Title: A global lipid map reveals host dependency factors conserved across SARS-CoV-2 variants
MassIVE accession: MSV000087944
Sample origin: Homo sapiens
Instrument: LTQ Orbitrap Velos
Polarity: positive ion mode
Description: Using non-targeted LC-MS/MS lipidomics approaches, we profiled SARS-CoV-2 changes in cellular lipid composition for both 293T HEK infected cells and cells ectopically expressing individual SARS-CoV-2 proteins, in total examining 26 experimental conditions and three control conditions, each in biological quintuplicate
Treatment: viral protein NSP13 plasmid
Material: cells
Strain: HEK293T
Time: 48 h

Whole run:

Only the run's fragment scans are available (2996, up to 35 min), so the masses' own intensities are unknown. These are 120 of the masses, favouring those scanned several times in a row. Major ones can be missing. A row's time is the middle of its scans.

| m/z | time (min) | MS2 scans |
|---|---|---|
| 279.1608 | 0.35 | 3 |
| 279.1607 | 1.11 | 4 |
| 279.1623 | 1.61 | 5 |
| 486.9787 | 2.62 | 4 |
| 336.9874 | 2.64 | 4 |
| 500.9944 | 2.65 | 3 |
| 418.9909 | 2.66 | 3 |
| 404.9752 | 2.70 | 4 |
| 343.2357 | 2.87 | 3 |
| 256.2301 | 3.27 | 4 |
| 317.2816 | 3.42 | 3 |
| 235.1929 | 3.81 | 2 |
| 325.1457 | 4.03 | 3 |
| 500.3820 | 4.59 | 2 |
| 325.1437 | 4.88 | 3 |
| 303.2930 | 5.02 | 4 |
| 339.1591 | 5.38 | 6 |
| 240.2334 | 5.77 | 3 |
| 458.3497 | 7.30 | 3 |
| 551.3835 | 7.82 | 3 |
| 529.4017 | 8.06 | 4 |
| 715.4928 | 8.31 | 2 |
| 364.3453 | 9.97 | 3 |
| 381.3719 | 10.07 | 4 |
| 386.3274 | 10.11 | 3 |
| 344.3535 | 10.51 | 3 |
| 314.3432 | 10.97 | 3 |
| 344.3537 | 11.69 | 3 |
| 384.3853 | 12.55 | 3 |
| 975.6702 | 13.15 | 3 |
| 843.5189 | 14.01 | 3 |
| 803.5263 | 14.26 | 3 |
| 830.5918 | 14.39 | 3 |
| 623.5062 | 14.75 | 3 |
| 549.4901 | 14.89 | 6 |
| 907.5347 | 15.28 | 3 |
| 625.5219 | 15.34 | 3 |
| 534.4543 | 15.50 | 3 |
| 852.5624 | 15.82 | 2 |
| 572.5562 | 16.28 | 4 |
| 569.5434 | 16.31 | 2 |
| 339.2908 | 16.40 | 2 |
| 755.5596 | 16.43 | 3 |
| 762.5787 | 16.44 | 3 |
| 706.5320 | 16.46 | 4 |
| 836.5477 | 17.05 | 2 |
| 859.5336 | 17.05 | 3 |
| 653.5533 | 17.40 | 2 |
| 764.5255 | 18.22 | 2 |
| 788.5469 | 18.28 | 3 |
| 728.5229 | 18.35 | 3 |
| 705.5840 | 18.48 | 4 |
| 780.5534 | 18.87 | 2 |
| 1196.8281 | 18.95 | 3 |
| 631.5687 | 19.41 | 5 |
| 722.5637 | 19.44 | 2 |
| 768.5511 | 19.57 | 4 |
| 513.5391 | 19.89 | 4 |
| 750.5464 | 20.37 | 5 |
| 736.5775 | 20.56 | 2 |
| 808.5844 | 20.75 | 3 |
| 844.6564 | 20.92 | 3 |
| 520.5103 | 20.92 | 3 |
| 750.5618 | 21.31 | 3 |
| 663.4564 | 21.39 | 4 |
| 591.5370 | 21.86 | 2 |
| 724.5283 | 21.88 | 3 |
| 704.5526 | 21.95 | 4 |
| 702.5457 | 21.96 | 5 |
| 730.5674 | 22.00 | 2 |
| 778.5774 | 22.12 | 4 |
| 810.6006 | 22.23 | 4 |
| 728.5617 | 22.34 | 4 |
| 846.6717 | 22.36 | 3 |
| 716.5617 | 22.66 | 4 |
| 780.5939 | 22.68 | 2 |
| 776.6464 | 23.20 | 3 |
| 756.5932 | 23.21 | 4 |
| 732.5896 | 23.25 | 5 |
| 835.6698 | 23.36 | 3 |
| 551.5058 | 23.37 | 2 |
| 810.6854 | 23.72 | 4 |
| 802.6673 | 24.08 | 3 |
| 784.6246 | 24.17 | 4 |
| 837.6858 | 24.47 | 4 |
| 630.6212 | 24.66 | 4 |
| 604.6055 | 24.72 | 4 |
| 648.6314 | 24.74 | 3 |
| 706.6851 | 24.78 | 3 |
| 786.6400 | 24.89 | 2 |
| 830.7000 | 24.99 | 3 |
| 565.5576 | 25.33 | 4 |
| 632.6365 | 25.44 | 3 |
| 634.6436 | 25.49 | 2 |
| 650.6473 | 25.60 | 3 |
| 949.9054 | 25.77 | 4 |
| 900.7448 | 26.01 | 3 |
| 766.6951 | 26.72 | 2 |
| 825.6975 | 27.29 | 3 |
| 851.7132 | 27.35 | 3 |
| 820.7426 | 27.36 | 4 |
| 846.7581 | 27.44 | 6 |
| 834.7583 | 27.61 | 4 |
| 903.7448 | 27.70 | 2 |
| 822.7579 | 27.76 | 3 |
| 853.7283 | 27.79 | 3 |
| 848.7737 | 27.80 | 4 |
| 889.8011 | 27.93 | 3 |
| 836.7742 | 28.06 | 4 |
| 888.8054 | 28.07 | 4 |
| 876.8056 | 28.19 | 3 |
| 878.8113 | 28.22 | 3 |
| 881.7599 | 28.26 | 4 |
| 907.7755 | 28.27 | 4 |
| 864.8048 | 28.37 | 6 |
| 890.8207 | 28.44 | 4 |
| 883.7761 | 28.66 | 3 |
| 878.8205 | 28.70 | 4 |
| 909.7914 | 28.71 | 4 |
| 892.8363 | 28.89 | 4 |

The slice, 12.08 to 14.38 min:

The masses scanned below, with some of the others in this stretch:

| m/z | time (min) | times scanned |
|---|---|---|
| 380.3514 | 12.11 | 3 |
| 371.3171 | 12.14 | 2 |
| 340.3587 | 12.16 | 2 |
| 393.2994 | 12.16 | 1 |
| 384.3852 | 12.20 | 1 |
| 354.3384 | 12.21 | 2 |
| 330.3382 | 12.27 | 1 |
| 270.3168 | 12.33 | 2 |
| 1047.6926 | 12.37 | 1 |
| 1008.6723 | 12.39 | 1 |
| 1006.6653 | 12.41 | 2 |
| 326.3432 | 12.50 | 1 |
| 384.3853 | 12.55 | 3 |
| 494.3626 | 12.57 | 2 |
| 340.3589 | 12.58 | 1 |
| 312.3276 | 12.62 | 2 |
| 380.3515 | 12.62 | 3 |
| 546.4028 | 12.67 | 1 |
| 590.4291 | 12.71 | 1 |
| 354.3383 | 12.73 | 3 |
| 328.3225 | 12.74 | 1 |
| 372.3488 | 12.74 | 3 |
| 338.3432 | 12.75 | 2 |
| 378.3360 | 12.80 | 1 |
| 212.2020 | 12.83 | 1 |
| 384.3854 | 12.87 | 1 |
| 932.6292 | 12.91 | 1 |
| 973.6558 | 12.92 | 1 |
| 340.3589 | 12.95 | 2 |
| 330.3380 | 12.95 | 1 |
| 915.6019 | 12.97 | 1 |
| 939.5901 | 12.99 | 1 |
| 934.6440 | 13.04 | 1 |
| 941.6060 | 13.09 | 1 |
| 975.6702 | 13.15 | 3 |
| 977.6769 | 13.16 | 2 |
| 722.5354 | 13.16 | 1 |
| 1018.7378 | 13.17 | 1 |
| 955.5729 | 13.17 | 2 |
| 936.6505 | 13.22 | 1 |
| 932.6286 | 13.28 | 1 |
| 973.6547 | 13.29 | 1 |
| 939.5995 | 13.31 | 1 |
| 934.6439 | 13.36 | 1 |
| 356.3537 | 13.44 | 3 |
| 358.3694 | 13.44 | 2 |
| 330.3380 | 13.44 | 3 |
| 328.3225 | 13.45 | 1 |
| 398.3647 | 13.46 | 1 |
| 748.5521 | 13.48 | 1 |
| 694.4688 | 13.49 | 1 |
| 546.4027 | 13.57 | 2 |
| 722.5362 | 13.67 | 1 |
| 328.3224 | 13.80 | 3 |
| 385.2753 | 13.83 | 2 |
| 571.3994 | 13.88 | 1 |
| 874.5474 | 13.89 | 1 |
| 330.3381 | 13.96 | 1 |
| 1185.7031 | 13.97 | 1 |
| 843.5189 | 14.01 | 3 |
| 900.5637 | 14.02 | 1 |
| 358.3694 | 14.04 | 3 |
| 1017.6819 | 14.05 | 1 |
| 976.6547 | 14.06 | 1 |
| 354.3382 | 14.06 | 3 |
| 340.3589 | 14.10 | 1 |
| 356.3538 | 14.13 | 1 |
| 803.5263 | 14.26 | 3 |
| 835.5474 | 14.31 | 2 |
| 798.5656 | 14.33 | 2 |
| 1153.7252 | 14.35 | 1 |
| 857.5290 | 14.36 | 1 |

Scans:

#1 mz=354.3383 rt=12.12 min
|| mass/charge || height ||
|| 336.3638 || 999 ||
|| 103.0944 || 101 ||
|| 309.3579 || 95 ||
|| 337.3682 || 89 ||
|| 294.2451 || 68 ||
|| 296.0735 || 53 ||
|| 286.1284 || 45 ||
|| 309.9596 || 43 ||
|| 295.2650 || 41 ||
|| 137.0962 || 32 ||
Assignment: Composition C22H44NO2+; not identified further. A better scan would help confirm this. Some main peaks are unassigned, so the spectrum may be mixed.

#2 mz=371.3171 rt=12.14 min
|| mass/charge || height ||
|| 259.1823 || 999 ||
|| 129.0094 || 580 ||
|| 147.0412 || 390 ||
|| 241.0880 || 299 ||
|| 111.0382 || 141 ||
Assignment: Composition C22H43O4+; not identified further. A better scan would help confirm this. Some main peaks are unassigned, so the spectrum may be mixed.

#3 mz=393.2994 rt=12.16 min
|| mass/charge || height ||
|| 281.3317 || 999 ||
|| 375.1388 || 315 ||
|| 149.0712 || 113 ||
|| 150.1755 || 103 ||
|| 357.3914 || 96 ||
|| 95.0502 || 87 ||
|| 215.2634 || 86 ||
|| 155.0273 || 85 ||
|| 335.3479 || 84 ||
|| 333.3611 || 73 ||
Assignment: Composition C22H42NaO4+; not identified further. This ion alone may not settle the call. Some main peaks are unassigned, so the spectrum may be mixed.

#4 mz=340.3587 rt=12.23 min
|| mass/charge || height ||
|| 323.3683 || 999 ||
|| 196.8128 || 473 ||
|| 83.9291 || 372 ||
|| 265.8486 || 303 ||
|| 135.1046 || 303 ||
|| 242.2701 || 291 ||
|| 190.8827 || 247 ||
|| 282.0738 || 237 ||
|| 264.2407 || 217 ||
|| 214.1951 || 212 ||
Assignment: Ion formula probably C22H46NO+. A better scan would help confirm this. Some main peaks are unassigned, so the spectrum may be mixed.

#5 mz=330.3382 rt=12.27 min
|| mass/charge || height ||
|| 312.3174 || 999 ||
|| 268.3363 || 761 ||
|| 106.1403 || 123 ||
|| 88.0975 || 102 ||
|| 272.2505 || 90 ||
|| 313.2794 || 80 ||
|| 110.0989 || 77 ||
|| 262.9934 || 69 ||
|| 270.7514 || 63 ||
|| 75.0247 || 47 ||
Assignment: Ion formula probably C20H44NO2+. A better scan would help confirm this. Some main peaks are unassigned, so the spectrum may be mixed.

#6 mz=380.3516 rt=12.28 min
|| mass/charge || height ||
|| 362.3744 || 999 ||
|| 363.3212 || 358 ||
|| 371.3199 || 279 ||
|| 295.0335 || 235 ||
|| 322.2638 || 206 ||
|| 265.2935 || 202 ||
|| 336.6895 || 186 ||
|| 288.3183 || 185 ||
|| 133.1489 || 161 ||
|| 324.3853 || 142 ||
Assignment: Ion formula probably C22H47NNaO2+. This ion alone may not settle the call. Some main peaks are unassigned, so the spectrum may be mixed.

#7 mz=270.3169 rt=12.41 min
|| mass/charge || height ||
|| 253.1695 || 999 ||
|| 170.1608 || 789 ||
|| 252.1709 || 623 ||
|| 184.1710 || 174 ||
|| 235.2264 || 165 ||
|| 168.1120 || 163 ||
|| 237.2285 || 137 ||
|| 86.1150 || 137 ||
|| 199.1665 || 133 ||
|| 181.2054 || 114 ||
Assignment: Ion formula probably C18H40N+. Some main peaks are unassigned, so the spectrum may be mixed.

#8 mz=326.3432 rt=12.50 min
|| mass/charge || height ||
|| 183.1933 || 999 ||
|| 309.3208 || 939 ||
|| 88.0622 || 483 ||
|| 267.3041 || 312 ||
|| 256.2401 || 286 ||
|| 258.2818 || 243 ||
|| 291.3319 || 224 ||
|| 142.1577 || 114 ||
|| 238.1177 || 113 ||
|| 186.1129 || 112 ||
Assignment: Ion formula probably C21H44NO+. A better scan would help confirm this. Some main peaks are unassigned, so the spectrum may be mixed.

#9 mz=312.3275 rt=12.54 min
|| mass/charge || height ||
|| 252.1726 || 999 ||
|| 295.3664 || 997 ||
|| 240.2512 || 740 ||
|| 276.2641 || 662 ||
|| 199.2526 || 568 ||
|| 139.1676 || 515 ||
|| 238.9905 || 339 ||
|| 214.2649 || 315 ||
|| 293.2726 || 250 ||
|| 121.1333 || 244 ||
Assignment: Ion formula probably C20H42NO+. A better scan would help confirm this. Some main peaks are unassigned, so the spectrum may be mixed.

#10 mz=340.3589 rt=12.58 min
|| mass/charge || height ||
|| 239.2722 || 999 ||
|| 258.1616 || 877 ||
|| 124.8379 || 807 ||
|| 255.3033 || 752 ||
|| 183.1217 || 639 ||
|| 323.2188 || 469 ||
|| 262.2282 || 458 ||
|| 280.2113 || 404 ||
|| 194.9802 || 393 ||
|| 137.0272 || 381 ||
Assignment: Ion formula probably C22H46NO+. A better scan would help confirm this. Some main peaks are unassigned, so the spectrum may be mixed.

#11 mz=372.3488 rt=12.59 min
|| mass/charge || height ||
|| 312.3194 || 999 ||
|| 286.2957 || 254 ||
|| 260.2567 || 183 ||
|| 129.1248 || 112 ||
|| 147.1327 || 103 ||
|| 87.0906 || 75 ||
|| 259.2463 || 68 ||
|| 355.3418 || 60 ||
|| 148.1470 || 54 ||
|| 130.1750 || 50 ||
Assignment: Composition C22H46NO3+; not identified further. A better scan would help confirm this. Some main peaks are unassigned, so the spectrum may be mixed.

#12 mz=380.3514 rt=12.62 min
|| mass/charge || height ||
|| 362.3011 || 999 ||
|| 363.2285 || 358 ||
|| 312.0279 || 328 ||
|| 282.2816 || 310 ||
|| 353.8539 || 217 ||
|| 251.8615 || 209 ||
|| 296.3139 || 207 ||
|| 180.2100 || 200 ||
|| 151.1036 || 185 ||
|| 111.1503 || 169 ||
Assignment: Ion formula probably C22H47NNaO2+. This ion alone may not settle the call. Some main peaks are unassigned, so the spectrum may be mixed.

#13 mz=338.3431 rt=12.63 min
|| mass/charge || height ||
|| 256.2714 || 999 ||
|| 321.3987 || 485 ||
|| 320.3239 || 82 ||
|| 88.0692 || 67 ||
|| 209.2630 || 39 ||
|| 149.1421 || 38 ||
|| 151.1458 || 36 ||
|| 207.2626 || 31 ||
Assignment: Ion formula probably C22H44NO+. A better scan would help confirm this. Some main peaks are unassigned, so the spectrum may be mixed.

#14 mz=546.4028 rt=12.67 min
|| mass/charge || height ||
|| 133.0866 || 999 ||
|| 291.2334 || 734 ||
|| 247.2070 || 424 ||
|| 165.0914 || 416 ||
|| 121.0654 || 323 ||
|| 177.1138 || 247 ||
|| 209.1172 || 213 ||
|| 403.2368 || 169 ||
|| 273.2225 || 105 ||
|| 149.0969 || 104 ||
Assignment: [M+NH4]+ of C29H52O8; a weak lead is CCCCCCCCCc1ccc(OCCOCCOCCOCCOCCOCCOCCO)cc1 or something close to it.
Peaks:
m/z 291.2334 C19H31O2+
m/z 273.2225 C19H29O+
m/z 247.2070 C17H27O+
m/z 209.1172 C12H17O3+
m/z 165.0914 C10H13O2+
m/z 149.0969 C10H13O+
m/z 121.0654 C8H9O+
Structure candidates for C29H52O8 [M+NH4]+, most likely first:
CCCCCCCCCc1ccc(OCCOCCOCCOCCOCCOCCOCCO)cc1 0.21
CCCCCCC(C)(C)c1ccc(OCCOCCOCCOCCOCCOCCOCCO)cc1 0.17
something else 0.62

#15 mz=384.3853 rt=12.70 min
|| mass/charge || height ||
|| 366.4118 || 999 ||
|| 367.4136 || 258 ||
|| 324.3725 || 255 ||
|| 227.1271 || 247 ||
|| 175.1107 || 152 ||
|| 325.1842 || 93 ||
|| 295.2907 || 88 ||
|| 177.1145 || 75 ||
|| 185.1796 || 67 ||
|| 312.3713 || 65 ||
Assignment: Ion formula probably C24H50NO2+. Some main peaks are unassigned, so the spectrum may be mixed.

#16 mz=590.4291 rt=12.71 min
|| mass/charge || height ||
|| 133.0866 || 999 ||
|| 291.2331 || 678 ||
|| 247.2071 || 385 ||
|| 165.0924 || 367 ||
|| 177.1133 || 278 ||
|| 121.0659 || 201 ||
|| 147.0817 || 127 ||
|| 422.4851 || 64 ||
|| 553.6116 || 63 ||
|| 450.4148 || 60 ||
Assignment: [M+NH4]+ of C31H56O9; a weak lead is CCCCCCCCCc1ccc(OCCOCCOCCOCCOCCOCCOCCOCCO)cc1 or something close to it.
Peaks:
m/z 291.2331 C19H31O2+
m/z 247.2071 C17H27O+
m/z 165.0924 C10H13O2+
m/z 147.0817 C10H11O+
m/z 121.0659 C8H9O+
Structure candidates for C31H56O9 [M+NH4]+, most likely first:
CCCCCCCCCc1ccc(OCCOCCOCCOCCOCCOCCOCCOCCO)cc1 0.33
CCC(C)CCC(CC)c1ccc(OCCOCCOCCOCCOCCOCCOCCOCCO)cc1 0.04
CCCCCCC(C)(C)c1ccc(OCCOCCOCCOCCOCCOCCOCCOCCO)cc1 0.04
CCCCC(CCCC)c1ccc(OCCOCCOCCOCCOCCOCCOCCOCCO)cc1 0.03
something else 0.56

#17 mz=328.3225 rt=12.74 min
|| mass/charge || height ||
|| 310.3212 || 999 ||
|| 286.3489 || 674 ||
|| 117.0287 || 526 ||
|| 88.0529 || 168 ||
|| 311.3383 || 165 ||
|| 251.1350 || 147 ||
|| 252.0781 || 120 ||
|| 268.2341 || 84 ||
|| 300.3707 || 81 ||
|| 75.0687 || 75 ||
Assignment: Ion formula probably C20H42NO2+. Some main peaks are unassigned, so the spectrum may be mixed.

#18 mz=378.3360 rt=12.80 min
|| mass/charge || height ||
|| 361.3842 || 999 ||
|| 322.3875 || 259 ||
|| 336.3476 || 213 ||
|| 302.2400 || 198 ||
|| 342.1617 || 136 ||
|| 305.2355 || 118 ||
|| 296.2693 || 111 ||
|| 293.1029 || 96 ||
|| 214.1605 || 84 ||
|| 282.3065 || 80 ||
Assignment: Ion formula probably C22H45NNaO2+. This ion alone may not settle the call. Some main peaks are unassigned, so the spectrum may be mixed.

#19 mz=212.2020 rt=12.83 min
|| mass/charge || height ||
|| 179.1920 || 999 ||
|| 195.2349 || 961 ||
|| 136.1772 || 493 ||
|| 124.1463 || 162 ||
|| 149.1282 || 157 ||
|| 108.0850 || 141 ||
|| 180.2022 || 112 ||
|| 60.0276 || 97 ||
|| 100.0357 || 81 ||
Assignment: Ion formula probably C13H26NO+. Some main peaks are unassigned, so the spectrum may be mixed.

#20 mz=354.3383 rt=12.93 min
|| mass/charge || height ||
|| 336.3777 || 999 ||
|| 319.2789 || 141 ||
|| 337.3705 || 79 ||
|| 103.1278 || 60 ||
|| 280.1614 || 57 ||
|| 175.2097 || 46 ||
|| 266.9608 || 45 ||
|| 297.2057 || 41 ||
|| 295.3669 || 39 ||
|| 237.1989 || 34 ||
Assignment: Ion formula probably C22H44NO2+. Some main peaks are unassigned, so the spectrum may be mixed.

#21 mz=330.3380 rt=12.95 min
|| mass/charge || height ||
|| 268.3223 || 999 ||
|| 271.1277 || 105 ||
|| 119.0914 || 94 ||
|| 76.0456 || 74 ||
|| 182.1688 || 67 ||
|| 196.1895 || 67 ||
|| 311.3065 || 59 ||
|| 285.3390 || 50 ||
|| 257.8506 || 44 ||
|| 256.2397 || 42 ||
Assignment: Ion formula probably C20H44NO2+.

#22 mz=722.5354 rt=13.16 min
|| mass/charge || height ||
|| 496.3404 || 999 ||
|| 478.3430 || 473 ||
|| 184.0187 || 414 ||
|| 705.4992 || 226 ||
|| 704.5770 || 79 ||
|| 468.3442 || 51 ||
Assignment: Probably PS O-32:0, C38H76NO9P, as [M+H]+. A better scan would help confirm this.
Peaks:
m/z 496.3404 C24H51NO7P+

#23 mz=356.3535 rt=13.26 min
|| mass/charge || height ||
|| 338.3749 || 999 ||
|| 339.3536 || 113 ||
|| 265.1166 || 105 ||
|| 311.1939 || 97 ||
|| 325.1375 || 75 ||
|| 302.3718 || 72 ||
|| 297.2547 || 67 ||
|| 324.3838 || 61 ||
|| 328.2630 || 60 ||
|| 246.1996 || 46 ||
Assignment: Composition C22H46NO2+; not identified further. Some main peaks are unassigned, so the spectrum may be mixed.

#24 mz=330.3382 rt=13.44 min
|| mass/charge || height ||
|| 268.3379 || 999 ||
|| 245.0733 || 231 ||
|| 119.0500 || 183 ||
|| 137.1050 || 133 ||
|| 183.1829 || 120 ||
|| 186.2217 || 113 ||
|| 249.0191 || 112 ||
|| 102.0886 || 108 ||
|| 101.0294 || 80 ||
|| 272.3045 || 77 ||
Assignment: Ion formula probably C20H44NO2+. Some main peaks are unassigned, so the spectrum may be mixed.

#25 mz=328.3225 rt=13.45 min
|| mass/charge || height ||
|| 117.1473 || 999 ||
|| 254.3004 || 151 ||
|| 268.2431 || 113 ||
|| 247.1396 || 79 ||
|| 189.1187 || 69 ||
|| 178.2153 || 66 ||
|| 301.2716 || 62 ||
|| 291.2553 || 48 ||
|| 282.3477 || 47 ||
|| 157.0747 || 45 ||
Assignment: Ion formula probably C20H42NO2+. Some main peaks are unassigned, so the spectrum may be mixed.

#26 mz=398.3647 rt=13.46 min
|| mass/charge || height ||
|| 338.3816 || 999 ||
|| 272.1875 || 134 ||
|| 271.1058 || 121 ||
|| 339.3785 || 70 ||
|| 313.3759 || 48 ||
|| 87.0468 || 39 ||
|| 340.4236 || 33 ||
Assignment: Ion formula probably C24H48NO3+. A better scan would help confirm this. Some main peaks are unassigned, so the spectrum may be mixed.

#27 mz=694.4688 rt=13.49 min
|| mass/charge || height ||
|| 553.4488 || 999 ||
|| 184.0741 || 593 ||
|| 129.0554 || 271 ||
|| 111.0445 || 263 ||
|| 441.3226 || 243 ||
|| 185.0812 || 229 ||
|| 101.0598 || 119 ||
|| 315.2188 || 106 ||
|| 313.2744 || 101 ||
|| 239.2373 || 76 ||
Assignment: Mass differences fit C2H8NO4P to 553.4488. Ranked ion formulas (unconfirmed): C35H69NO10P+ 0.76. If C35H69NO10P+: assigned ions: 553.4488 C33H61O6+, 441.3226 C25H45O6+, 315.2188 C17H31O5+, 313.2744 C19H37O3+, 239.2373 C16H31O+, 185.0812 C9H13O4+, 184.0741 C5H15NO4P+, 129.0554 C6H9O3+, 111.0445 C6H7O2+, 101.0598 C5H9O2+.

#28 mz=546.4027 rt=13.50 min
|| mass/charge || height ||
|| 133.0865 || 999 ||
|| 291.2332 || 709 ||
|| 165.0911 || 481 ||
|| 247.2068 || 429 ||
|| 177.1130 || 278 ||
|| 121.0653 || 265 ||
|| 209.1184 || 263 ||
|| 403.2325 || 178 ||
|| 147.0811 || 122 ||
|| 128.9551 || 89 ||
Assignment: [M+NH4]+ of C29H52O8; a weak lead is CCCCCCCCCc1ccc(OCCOCCOCCOCCOCCOCCOCCO)cc1 or something close to it.
Peaks:
m/z 291.2332 C19H31O2+
m/z 247.2068 C17H27O+
m/z 209.1184 C12H17O3+
m/z 165.0911 C10H13O2+
m/z 147.0811 C10H11O+
m/z 121.0653 C8H9O+
Structure candidates for C29H52O8 [M+NH4]+, most likely first:
CCCCCCCCCc1ccc(OCCOCCOCCOCCOCCOCCOCCO)cc1 0.21
CCCCCCC(C)(C)c1ccc(OCCOCCOCCOCCOCCOCCOCCO)cc1 0.17
something else 0.62

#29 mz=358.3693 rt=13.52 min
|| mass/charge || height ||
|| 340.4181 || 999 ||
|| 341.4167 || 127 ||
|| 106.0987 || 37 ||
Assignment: Composition C22H48NO2+; not identified further. Some main peaks are unassigned, so the spectrum may be mixed.

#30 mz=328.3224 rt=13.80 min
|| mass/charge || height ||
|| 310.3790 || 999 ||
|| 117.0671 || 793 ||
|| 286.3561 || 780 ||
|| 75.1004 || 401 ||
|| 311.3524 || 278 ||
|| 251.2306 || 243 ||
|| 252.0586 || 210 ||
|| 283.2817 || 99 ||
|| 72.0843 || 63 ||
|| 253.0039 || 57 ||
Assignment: Composition C20H42NO2+; not identified further. Some main peaks are unassigned, so the spectrum may be mixed.

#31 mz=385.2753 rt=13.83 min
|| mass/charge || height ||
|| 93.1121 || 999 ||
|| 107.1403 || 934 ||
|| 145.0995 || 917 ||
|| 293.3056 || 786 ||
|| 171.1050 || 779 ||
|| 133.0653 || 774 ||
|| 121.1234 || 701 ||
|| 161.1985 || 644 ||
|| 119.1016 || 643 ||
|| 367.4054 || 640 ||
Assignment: Ion formula probably C25H37O3+. Some main peaks are unassigned, so the spectrum may be mixed.

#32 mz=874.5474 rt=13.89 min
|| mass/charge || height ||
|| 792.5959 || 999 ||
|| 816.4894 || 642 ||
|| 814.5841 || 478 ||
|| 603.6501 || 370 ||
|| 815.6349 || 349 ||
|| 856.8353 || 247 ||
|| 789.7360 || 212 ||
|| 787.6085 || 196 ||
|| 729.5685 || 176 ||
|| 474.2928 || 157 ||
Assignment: Ion formula probably C45H81NO13P+. This ion alone may not settle the call. Some main peaks are unassigned, so the spectrum may be mixed.

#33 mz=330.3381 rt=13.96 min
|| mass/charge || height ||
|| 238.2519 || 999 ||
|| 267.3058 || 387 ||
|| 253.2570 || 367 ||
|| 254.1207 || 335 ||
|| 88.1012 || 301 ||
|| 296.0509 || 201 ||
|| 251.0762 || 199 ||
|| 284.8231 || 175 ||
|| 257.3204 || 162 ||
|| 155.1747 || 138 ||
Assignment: Ion formula probably C20H44NO2+. Some main peaks are unassigned, so the spectrum may be mixed.

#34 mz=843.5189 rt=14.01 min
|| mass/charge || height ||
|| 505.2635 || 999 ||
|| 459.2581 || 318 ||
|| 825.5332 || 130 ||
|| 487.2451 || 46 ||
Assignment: Composition C46H77NaO10P+; not identified further. A better scan would help confirm this. Some main peaks are unassigned, so the spectrum may be mixed.

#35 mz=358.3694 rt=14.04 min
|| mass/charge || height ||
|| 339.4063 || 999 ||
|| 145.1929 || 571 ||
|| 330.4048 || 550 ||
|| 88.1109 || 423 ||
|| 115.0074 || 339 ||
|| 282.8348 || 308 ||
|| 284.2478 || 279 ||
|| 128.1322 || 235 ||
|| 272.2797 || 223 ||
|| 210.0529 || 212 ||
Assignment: Ion formula probably C22H48NO2+.

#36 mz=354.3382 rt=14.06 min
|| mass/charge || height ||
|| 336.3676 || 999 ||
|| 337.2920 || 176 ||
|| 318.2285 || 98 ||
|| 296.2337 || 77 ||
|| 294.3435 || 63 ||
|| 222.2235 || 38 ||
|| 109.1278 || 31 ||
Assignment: Ion formula probably C22H44NO2+. Some main peaks are unassigned, so the spectrum may be mixed.

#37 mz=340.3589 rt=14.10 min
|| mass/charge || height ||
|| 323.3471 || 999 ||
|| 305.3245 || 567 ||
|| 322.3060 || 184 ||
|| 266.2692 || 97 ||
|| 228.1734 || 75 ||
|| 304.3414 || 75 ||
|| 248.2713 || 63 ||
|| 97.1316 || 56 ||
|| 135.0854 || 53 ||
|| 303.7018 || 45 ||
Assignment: Ion formula probably C22H46NO+. A better scan would help confirm this. Some main peaks are unassigned, so the spectrum may be mixed.

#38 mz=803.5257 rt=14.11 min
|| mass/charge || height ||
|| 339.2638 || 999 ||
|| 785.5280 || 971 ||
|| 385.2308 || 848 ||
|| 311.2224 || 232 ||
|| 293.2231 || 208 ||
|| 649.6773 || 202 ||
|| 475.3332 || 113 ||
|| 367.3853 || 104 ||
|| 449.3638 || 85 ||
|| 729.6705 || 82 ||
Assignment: Ion formula probably C46H76O9P+. A better scan would help confirm this.

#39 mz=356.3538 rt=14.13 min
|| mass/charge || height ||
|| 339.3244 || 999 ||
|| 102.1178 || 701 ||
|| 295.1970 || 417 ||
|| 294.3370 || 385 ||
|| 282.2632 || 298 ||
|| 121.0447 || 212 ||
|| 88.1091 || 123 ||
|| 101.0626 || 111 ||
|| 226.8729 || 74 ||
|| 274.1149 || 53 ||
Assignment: Composition C22H46NO2+; not identified further. Some main peaks are unassigned, so the spectrum may be mixed.

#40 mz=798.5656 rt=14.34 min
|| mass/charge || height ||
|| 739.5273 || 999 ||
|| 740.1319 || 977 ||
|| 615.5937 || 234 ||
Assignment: Ion C42H82NNaO9P+, likely [M+Na]+ of C42H82NO9P; structure open. A better scan would help confirm this.
Peaks:
m/z 739.5273 C40H77NaO8P+ loss of C2H5NO
m/z 615.5937 C38H79O5+

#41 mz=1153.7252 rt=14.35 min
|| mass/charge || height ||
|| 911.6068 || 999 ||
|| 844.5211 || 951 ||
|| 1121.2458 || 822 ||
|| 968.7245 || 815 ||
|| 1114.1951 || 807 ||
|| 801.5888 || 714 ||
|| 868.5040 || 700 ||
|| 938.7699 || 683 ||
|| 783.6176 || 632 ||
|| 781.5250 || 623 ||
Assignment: Ion formula probably C57H105N2O21+. This ion alone may not settle the call.

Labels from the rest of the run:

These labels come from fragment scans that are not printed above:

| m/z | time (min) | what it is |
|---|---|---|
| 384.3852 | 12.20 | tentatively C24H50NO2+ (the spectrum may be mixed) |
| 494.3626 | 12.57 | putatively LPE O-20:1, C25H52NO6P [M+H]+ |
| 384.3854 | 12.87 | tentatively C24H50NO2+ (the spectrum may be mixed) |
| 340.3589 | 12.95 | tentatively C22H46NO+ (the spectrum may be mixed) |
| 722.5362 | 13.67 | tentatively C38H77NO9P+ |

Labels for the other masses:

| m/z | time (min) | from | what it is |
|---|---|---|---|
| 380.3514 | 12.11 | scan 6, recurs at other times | tentatively C22H47NNaO2+ (the spectrum may be mixed) (perhaps background, or a peak's tail) |
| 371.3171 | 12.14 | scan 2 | probably C22H43O4+ (the spectrum may be mixed) |
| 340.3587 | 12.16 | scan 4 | tentatively C22H46NO+ (the spectrum may be mixed) |
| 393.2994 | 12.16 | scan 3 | probably C22H42NaO4+ (the spectrum may be mixed) |
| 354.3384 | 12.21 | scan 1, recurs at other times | probably C22H44NO2+ (the spectrum may be mixed) (perhaps background, or a peak's tail) |
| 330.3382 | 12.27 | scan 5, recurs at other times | tentatively C20H44NO2+ (the spectrum may be mixed) (perhaps background, or a peak's tail) |
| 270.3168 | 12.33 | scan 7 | tentatively C18H40N+ (the spectrum may be mixed) |
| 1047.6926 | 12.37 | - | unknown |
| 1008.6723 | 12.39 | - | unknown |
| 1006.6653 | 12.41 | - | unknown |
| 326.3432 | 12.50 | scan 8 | tentatively C21H44NO+ (the spectrum may be mixed) |
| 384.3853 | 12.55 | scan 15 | tentatively C24H50NO2+ (the spectrum may be mixed) |
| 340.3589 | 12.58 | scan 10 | tentatively C22H46NO+ (the spectrum may be mixed) |
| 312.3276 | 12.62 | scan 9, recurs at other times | tentatively C20H42NO+ (the spectrum may be mixed) (perhaps background, or a peak's tail) |
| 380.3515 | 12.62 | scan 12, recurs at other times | tentatively C22H47NNaO2+ (the spectrum may be mixed) (perhaps background, or a peak's tail) |
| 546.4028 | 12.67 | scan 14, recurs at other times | tentatively CCCCCCCCCc1ccc(OCCOCCOCCOCCOCCOCCOCCO)cc1 or an isomer, C29H52O8 [M+NH4]+, usually a lab contaminant (perhaps background, or a peak's tail) |
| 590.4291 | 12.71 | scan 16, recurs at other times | tentatively CCCCCCCCCc1ccc(OCCOCCOCCOCCOCCOCCOCCOCCO)cc1 or an isomer, C31H56O9 [M+NH4]+, usually a lab contaminant (perhaps background, or a peak's tail) |
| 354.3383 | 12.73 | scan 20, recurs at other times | tentatively C22H44NO2+ (the spectrum may be mixed) (perhaps background, or a peak's tail) |
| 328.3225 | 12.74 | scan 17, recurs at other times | tentatively C20H42NO2+ (the spectrum may be mixed) (perhaps background, or a peak's tail) |
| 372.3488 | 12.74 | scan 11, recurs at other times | probably C22H46NO3+ (the spectrum may be mixed) (perhaps background, or a peak's tail) |
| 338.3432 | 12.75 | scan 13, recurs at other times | tentatively C22H44NO+ (the spectrum may be mixed) (perhaps background, or a peak's tail) |
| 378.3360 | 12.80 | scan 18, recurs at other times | tentatively C22H45NNaO2+ (the spectrum may be mixed) (perhaps background, or a peak's tail) |
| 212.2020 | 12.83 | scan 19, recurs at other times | tentatively C13H26NO+ (the spectrum may be mixed) (perhaps background, or a peak's tail) |
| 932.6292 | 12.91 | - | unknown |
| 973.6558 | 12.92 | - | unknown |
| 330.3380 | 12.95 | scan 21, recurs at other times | tentatively C20H44NO2+ (perhaps background, or a peak's tail) |
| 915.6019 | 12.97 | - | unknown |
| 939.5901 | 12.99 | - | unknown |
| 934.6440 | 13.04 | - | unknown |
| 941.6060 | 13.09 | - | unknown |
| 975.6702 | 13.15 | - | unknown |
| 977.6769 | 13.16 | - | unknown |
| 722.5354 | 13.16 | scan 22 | likely PS O-32:0, C38H76NO9P [M+H]+ |
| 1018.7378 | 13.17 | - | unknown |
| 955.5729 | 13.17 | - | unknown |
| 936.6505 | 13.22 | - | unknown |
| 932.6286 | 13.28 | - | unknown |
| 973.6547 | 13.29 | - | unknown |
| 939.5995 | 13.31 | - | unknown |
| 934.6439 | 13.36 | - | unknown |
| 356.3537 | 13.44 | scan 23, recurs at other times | probably C22H46NO2+ (the spectrum may be mixed) (perhaps background, or a peak's tail) |
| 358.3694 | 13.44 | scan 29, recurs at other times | probably C22H48NO2+ (the spectrum may be mixed) (perhaps background, or a peak's tail) |
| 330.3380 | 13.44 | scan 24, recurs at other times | tentatively C20H44NO2+ (the spectrum may be mixed) (perhaps background, or a peak's tail) |
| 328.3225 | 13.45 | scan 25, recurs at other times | tentatively C20H42NO2+ (the spectrum may be mixed) (perhaps background, or a peak's tail) |
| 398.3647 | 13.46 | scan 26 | tentatively C24H48NO3+ (the spectrum may be mixed) |
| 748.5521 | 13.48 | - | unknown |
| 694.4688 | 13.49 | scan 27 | unknown |
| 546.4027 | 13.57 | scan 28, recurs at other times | tentatively CCCCCCCCCc1ccc(OCCOCCOCCOCCOCCOCCOCCO)cc1 or an isomer, C29H52O8 [M+NH4]+, usually a lab contaminant (perhaps background, or a peak's tail) |
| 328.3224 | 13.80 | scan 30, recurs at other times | probably C20H42NO2+ (the spectrum may be mixed) (perhaps background, or a peak's tail) |
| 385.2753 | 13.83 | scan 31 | tentatively C25H37O3+ (the spectrum may be mixed) |
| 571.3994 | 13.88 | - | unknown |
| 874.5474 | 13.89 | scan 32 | tentatively C45H81NO13P+ (the spectrum may be mixed) |
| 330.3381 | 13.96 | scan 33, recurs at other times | tentatively C20H44NO2+ (the spectrum may be mixed) (perhaps background, or a peak's tail) |
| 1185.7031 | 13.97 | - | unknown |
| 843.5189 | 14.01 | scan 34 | probably C46H77NaO10P+ (the spectrum may be mixed) |
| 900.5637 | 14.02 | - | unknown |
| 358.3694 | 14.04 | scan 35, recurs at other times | tentatively C22H48NO2+ (perhaps background, or a peak's tail) |
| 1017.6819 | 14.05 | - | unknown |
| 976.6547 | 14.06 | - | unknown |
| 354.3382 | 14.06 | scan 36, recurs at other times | tentatively C22H44NO2+ (the spectrum may be mixed) (perhaps background, or a peak's tail) |
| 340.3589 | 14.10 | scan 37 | tentatively C22H46NO+ (the spectrum may be mixed) |
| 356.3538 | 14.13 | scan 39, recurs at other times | probably C22H46NO2+ (the spectrum may be mixed) (perhaps background, or a peak's tail) |
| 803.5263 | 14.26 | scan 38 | tentatively C46H76O9P+ |
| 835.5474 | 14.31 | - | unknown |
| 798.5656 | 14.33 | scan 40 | probably C42H82NO9P [M+Na]+ |
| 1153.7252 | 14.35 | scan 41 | tentatively C57H105N2O21+ |
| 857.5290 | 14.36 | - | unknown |